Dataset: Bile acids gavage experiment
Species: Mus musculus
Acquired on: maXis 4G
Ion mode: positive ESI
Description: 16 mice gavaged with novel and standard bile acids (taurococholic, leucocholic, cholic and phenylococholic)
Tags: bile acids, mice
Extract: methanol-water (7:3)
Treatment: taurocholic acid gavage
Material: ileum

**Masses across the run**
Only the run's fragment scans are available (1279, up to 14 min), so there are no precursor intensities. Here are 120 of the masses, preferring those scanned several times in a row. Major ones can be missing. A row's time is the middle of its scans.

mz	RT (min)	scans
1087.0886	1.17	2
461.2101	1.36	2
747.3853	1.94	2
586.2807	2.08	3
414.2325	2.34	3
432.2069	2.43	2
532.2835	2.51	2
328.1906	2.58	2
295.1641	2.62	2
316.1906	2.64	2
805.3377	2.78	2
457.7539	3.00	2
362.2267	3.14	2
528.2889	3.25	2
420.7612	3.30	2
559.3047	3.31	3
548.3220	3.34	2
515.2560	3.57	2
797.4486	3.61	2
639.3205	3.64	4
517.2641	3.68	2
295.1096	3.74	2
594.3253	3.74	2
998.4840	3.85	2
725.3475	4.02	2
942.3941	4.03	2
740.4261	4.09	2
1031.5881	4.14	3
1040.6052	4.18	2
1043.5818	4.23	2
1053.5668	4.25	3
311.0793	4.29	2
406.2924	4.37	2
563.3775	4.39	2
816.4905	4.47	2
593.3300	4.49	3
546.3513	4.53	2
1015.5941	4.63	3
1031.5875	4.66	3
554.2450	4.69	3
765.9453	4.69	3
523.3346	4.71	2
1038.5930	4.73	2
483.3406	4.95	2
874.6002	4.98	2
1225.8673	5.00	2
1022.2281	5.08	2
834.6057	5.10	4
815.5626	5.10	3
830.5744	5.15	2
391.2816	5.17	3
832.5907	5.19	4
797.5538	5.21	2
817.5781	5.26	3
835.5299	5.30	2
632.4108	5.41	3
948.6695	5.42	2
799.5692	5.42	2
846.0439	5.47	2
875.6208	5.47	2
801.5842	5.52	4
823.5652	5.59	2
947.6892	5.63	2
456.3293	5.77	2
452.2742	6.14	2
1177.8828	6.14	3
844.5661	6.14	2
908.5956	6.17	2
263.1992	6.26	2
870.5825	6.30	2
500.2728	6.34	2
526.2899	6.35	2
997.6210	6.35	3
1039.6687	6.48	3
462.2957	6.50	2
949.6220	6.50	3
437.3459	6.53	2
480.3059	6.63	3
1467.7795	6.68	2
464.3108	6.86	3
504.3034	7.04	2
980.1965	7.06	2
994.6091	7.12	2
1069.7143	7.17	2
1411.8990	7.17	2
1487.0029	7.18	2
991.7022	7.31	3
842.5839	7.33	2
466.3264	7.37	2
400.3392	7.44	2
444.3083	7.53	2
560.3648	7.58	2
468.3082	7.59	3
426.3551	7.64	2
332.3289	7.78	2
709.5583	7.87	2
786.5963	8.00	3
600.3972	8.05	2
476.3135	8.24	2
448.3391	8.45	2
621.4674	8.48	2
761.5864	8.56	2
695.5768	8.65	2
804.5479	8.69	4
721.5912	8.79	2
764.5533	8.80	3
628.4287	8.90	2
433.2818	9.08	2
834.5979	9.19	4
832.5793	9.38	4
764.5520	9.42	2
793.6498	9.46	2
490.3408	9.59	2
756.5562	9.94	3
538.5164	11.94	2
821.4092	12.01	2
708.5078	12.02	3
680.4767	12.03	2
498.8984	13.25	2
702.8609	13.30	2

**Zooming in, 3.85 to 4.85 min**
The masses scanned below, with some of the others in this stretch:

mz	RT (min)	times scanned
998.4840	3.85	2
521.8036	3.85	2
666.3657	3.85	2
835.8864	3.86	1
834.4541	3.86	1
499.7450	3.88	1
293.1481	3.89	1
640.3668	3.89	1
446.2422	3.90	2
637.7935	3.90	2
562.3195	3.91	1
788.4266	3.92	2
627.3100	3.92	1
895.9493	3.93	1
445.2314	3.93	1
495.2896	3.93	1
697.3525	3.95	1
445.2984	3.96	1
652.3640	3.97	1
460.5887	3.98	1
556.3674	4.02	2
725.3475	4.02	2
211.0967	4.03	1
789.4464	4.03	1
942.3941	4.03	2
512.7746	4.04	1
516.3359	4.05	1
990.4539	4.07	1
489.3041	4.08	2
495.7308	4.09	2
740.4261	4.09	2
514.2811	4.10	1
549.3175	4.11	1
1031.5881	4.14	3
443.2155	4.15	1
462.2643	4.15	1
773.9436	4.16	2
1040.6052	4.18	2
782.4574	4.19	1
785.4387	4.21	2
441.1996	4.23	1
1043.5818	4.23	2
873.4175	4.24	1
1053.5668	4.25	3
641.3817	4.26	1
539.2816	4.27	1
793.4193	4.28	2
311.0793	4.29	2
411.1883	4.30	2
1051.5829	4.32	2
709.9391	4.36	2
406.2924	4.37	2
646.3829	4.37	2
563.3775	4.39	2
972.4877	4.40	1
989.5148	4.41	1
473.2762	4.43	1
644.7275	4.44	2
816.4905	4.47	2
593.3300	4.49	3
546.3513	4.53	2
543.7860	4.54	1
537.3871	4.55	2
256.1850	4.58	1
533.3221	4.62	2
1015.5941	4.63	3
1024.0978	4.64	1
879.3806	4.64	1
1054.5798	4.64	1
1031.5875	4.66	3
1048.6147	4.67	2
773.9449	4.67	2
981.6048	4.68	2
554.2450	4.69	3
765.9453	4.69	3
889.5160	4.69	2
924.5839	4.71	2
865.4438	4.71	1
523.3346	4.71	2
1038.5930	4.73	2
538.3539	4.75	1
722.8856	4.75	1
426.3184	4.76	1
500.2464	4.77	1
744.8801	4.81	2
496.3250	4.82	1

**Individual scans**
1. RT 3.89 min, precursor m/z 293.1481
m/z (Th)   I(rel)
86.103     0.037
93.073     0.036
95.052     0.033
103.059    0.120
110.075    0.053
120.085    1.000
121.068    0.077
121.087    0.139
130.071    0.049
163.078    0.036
Ion C15H21N2O4+, likely [M+H]+ of C15H20N2O4; structure open. Some main peaks are unassigned, so the spectrum may be mixed.

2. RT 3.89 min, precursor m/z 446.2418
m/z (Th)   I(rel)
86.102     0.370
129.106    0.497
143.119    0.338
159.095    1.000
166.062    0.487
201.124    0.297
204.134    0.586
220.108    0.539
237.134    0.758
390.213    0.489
No confident match or formula.

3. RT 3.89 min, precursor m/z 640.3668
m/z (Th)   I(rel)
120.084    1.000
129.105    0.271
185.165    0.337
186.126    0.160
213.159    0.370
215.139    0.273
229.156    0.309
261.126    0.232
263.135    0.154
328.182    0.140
Tentative composition C34H50N5O7+. Confidence 0.59.

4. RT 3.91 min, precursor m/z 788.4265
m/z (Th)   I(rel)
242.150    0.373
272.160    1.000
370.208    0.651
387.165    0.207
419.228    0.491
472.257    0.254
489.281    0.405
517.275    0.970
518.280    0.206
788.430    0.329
Assigned product ions: 387.165 C18H27O9+, 272.160 C12H22N3O4+, 242.150 C11H20N3O3+. Tentative composition C37H58N9O10+. Confidence 0.53.

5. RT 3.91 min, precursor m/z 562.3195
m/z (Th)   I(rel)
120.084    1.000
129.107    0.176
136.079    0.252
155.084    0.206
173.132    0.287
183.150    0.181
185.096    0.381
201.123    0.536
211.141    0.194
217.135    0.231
The ion is C28H44N5O7+. This scan alone may not settle the call.

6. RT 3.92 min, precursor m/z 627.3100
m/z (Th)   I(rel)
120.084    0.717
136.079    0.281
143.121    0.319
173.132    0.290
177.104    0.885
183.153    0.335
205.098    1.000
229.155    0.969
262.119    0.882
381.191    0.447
Tentative composition C31H43N6O8+. Confidence 0.72.
Ranked candidates for C31H42N6O8 [M+H]+:
15% CC(C)CC(NC(=O)C(Cc1ccccc1)NC(=O)CNC(=O)CNC(=O)C(Cc1ccc(O)cc1)NC(=O)C(C)N)C(=O)O
13% CCC(C)C(N)C(=O)NCC(=O)NC(Cc1ccccc1)C(=O)NCC(=O)NC(CO)C(=O)NC(Cc1ccccc1)C(=O)O
8% CC(C)CC(NC(=O)C(Cc1ccccc1)NC(=O)CNC(=O)CNC(=O)C(N)Cc1ccc(O)cc1)C(=O)NC(C)C(=O)O
4% CC(C)CC(NC(=O)C(Cc1ccccc1)NC(=O)CNC(=O)C(CCC(N)=O)NC(=O)C(N)Cc1ccc(O)cc1)C(=O)O
4% CC(C)CC(NC(=O)C(Cc1ccccc1)NC(=O)C(N)CCC(=O)O)C(=O)NC(Cc1ccc(O)cc1)C(=O)NCC(N)=O
56% not listed

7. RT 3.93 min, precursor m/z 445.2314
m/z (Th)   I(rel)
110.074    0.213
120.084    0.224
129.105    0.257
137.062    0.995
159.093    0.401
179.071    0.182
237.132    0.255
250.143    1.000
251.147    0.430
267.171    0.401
Peaks explained: 267.171 C14H23N2O3+, 250.143 C14H20NO3+, 159.093 C10H11N2+. [M+H]+ of C24H32N2O6; best candidate, uncertain: JBIR-94, COc1cc(CCC(=O)NCCCCNC(=O)CCc2ccc(O)c(OC)c2)ccc1O.

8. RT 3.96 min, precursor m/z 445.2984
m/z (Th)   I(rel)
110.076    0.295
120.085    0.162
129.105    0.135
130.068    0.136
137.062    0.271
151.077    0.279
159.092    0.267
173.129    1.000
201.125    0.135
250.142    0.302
Ion C21H41N4O6+, likely [M+H]+ of C21H40N4O6; structure open. This scan alone may not settle the call. Confidence 0.87.

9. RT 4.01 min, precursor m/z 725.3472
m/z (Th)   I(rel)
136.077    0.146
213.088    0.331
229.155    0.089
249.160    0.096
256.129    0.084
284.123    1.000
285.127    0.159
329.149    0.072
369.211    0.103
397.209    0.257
Tentative composition C36H49N6O10+. Confidence 0.52.

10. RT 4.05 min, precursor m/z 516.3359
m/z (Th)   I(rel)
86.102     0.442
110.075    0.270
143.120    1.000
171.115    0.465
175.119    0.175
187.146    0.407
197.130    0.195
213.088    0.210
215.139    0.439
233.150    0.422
Tentative composition C24H46N5O7+. This scan alone may not settle the call. Some main peaks are unassigned, so the spectrum may be mixed.

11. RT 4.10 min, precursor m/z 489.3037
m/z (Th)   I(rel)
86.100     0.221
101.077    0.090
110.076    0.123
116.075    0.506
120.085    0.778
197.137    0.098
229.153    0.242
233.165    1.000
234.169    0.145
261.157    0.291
Ion C26H41N4O5+, likely [M+H]+ of C26H40N4O5; structure open.

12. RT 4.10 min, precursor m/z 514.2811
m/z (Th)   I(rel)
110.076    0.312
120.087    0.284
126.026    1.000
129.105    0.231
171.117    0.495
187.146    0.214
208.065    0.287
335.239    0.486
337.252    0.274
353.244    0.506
The ion is C26H44NO7S+.

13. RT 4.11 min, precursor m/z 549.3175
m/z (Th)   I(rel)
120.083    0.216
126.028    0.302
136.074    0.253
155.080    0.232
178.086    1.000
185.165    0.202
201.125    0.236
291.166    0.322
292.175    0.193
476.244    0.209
Tentative composition C28H43N4O7+. What was isolated is the M+2 isotope of that ion. Confidence 0.53.

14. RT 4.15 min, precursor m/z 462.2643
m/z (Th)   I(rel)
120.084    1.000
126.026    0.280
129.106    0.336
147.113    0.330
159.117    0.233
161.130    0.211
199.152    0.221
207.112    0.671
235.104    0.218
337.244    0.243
Tentative composition C26H40NO4S+. Possibly formed in the source. Some main peaks are unassigned, so the spectrum may be mixed.

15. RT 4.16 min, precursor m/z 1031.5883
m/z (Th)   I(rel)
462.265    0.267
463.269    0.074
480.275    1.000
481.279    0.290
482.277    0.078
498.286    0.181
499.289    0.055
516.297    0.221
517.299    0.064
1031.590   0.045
The ion is C52H91N2O14S2+. Confidence 1.00.

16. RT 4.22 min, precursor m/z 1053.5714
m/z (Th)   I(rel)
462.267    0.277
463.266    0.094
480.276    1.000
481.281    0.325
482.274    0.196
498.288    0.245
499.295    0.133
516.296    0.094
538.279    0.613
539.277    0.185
Tentative composition C52H90N2NaO14S2+. Confidence 0.65.

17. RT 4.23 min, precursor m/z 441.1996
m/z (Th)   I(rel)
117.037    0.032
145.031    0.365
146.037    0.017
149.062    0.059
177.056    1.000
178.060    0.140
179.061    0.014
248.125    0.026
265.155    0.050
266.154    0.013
The ion is C24H29N2O6+. This scan alone may not settle the call.

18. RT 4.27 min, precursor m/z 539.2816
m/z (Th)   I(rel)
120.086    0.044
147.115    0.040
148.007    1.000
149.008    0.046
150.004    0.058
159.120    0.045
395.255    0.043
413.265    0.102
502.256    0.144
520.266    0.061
Tentative composition C26H45NNaO7S+. What was isolated is the M+1 isotope of that ion. Confidence 0.85.

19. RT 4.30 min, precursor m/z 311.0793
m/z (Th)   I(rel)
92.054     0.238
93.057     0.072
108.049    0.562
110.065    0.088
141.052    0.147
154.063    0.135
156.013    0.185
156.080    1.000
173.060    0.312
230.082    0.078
The ion is C12H15N4O4S+. This scan alone may not settle the call.

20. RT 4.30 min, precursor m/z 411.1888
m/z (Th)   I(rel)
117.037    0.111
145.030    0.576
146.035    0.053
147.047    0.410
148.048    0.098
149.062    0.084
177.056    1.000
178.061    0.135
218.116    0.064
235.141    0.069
The ion is C23H27N2O5+. This scan alone may not settle the call.

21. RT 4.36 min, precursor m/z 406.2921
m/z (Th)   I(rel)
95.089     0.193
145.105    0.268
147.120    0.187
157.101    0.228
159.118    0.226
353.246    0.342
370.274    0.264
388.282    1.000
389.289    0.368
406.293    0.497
Precursor loses 2 H2O to 370.274. The ion is C24H40NO4+. This scan alone may not settle the call.

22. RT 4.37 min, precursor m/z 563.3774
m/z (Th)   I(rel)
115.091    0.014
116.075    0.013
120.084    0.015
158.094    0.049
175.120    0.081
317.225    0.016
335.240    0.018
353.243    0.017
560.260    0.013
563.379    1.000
Ion C30H51N4O6+, likely [M+H]+ of C30H50N4O6; structure open. Confidence 0.76. Likely class: Steroids and steroid derivatives.
Ranked candidates for C30H50N4O6 [M+H]+:
12% CC(CCC(=O)NC(CCCNC(=N)N)C(=O)O)C1CCC2C3C(O)CC4CC(=O)CCC4(C)C3CC(O)C12C (in silico)
88% not listed

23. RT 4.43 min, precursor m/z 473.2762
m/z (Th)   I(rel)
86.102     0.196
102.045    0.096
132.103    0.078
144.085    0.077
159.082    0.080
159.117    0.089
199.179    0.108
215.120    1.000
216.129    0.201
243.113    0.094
Small ions: 159.117 C12H15+, 132.103 C6H14NO2+.

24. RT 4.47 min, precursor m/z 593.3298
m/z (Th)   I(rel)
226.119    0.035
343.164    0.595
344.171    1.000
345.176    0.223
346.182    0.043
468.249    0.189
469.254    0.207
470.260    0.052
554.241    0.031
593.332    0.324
Ion C33H45N4O6+, likely [M+H]+ of C33H44N4O6; structure open. Confidence 0.71.
Ranked candidates for C33H44N4O6 [M+H]+:
16% CCC1=C(C)C(Cc2[nH]c(C=C3N=C(CC4NC(=O)C(C)C4CC)C(C)=C3CCC(=O)O)c(CCC(=O)O)c2C)NC1=O (in silico)
84% not listed

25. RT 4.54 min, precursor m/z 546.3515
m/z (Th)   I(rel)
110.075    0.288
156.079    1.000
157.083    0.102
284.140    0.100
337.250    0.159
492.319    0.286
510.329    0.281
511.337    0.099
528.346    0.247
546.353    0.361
The precursor loses H2O (water) to 528.346. Formula C30H47N3O6, ion [M+H]+. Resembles His-CA (CC(CCC(=O)NC(Cc1c[nH]cn1)C(=O)O)C1CCC2C3C(O)CC4CC(O)CCC4(C)C3CC(O)C12C) but not peak for peak; possibly an isomer. The isomer His-bMCA (CC(CCC(=O)NC(Cc1c[nH]cn1)C(=O)O)C1CCC2C3C(O)C(O)C4CC(O)CCC4(C)C3CCC12C) fits about as well.

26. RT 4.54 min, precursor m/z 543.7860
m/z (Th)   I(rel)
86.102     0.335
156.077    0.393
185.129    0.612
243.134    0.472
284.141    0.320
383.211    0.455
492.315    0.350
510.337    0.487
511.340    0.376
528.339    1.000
Small ions: 156.077 C6H10N3O2+.

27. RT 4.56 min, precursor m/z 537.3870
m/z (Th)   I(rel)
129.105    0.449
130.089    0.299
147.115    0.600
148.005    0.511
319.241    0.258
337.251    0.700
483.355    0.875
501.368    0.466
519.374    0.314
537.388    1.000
Ion C30H53N2O6+, likely [M+H]+ of C30H52N2O6; structure open.

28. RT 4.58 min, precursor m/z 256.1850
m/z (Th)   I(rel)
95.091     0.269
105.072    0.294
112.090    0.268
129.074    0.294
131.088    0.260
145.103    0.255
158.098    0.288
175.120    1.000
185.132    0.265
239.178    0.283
No confident match or formula.

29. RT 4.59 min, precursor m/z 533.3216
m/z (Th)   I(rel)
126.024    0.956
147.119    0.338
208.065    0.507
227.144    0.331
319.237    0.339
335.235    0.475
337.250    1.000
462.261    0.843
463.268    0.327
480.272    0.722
Tentatively Taurocholic acid, CC(CCC(=O)NCCS(=O)(=O)O)C1CCC2C3C(O)CC4CC(O)CCC4(C)C3CC(O)C12C or a related isomer (C26H45NO7S, [M+NH4]+).

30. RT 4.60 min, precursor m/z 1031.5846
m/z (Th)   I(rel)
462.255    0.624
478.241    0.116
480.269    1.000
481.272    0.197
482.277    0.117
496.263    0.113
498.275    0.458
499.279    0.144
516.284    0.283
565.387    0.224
Elutes with scan 29, and the two masses fit one molecule, C26H45NO7S, as [M+NH4]+ there and [2M+H]+ here. The ion is then C52H91N2O14S2+.

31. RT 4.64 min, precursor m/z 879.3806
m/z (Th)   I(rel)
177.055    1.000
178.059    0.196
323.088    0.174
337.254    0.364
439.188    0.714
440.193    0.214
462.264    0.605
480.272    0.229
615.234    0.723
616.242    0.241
Tentative composition C48H55N4O12+. This scan alone may not settle the call. Confidence 0.70.

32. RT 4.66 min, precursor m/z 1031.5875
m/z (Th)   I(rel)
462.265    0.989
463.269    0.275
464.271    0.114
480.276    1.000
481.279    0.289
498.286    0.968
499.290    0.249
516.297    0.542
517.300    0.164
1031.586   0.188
Elutes with scan 29, and together they fit one molecule, C26H45NO7S, as [M+NH4]+ there and [2M+H]+ here. So this ion is probably C52H91N2O14S2+.

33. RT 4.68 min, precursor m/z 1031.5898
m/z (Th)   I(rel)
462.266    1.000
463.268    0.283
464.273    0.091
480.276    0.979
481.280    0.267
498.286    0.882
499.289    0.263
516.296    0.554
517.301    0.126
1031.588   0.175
Comes out with scan 29, and together they fit one molecule, C26H45NO7S, as [M+NH4]+ there and [2M+H]+ here. The ion is then C52H91N2O14S2+.

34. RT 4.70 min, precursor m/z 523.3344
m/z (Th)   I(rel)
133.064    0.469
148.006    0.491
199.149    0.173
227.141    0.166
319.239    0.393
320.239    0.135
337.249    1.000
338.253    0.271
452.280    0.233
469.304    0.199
Likely Asn-CA, CC(CCC(=O)NC(CC(N)=O)C(=O)O)C1CCC2C3C(O)CC4CC(O)CCC4(C)C3CC(O)C12C or a close isomer (C28H46N2O7, [M+H]+). Confidence 0.89.
Ranked candidates for C28H46N2O7 [M+H]+:
21% Asn-CA, CC(CCC(=O)NC(CC(N)=O)C(=O)O)C1CCC2C3C(O)CC4CC(O)CCC4(C)C3CC(O)C12C
79% not listed

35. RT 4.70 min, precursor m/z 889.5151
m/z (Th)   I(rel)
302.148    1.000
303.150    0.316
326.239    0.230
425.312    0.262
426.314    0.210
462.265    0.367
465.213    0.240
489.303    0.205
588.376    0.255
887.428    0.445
Tentatively CC(C)CC(N)C(=O)NC(CC(C)C)C(=O)NC(C(=O)NC(C(=O)NC(Cc1ccc(O)cc1)C(=O)N1CCCC1C(=O)NC(Cc1c[nH]c2ccccc12)C(=O)O)C(C)C)C(C)C or a related isomer (C47H68N8O9, [M+H]+). This scan alone may not settle the call. Confidence 0.61.

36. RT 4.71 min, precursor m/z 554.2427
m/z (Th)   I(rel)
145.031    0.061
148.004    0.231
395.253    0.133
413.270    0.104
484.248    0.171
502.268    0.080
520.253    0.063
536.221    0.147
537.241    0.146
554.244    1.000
No annotation.

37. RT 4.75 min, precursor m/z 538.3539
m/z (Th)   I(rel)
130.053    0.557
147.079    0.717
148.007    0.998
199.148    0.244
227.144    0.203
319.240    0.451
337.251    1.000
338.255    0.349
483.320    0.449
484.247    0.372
Not annotated.

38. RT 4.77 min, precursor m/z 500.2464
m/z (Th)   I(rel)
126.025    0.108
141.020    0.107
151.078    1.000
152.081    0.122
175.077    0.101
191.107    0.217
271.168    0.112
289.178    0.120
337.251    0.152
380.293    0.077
Tentative composition C24H38NO10+. This ion alone may not settle the call. Some main peaks are unassigned, so the spectrum may be mixed.

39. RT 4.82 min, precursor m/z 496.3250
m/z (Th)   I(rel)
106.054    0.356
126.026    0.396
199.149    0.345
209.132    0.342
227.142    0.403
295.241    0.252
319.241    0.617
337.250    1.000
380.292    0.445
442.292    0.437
The ion is C27H46NO7+.

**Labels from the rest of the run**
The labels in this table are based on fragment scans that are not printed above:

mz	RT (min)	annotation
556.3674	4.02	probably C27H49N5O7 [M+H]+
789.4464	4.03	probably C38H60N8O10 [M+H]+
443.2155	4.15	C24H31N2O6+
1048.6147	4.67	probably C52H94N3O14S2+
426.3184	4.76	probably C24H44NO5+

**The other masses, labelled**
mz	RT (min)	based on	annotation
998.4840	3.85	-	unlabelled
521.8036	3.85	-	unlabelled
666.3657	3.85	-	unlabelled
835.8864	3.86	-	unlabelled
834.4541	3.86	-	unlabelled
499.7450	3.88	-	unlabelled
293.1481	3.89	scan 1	probably C15H20N2O4 [M+H]+ (the spectrum may be mixed)
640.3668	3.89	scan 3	tentatively C34H50N5O7+
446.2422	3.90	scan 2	unlabelled
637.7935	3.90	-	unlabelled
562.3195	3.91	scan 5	probably C28H44N5O7+
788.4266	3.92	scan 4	tentatively C37H58N9O10+
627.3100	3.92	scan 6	tentatively C31H43N6O8+
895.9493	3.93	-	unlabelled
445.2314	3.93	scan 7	tentatively JBIR-94, C24H32N2O6 [M+H]+
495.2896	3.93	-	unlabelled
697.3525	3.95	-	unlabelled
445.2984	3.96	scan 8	probably C21H40N4O6 [M+H]+
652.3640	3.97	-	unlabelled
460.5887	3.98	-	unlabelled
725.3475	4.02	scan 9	tentatively C36H49N6O10+
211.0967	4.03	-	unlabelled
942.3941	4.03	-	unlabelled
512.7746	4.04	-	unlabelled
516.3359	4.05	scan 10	tentatively C24H46N5O7+ (the spectrum may be mixed)
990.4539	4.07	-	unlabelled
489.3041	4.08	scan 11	probably C26H40N4O5 [M+H]+
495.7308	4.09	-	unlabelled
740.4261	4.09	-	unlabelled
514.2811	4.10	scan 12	probably C26H44NO7S+
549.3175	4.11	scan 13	perhaps an isotope peak of C28H43N4O7+
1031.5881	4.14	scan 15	C52H91N2O14S2+
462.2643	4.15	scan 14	tentatively C26H40NO4S+ (the spectrum may be mixed)
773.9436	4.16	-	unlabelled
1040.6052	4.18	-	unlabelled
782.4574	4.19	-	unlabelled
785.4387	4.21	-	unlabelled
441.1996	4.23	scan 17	probably C24H29N2O6+
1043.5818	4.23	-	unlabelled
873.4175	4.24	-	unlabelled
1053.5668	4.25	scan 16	tentatively C52H90N2NaO14S2+
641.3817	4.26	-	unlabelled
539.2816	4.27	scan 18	perhaps an isotope peak of C26H45NNaO7S+
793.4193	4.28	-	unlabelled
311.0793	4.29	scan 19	probably C12H15N4O4S+
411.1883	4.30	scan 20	probably C23H27N2O5+
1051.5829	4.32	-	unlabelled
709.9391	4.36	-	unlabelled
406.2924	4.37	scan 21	probably C24H40NO4+
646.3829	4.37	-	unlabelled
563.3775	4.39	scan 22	probably C30H50N4O6 [M+H]+
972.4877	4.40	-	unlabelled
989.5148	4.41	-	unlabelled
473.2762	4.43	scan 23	unlabelled
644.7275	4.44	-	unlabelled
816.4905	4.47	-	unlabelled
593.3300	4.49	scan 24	probably C33H44N4O6 [M+H]+
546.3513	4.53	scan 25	tentatively His-CA or an isomer, C30H47N3O6 [M+H]+
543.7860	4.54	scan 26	unlabelled
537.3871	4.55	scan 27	probably C30H52N2O6 [M+H]+
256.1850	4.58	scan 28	unlabelled
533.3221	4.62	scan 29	tentatively Taurocholic acid or an isomer, C26H45NO7S [M+NH4]+
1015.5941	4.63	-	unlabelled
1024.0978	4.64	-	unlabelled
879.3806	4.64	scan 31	tentatively C48H55N4O12+
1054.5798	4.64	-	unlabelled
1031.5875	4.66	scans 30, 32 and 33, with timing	probably [2M+H]+ of the molecule that gives 533.3221 (tentatively Taurocholic acid or an isomer)
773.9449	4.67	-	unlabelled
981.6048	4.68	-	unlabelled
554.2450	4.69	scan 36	unlabelled
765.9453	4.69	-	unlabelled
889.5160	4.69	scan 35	tentatively CC(C)CC(N)C(=O)NC(CC(C)C)C(=O)NC(C(=O)NC(C(=O)NC(Cc1ccc(O)cc1)C(=O)N1CCCC1C(=O)NC(Cc1c[nH]c2ccccc12)C(=O)O)C(C)C)C(C)C or an isomer, C47H68N8O9 [M+H]+
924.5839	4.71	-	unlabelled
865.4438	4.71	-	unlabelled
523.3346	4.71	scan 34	likely Asn-CA or an isomer, C28H46N2O7 [M+H]+
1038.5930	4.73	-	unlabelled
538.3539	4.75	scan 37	unlabelled
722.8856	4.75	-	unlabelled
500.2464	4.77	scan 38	tentatively C24H38NO10+ (the spectrum may be mixed)
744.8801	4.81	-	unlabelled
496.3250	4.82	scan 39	probably C27H46NO7+

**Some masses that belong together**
- At 4.62 min, 2 masses probably come from one molecule, tentatively Taurocholic acid or an isomer (C26H45NO7S): 533.3221 [M+NH4]+ and 1031.5875 [2M+H]+.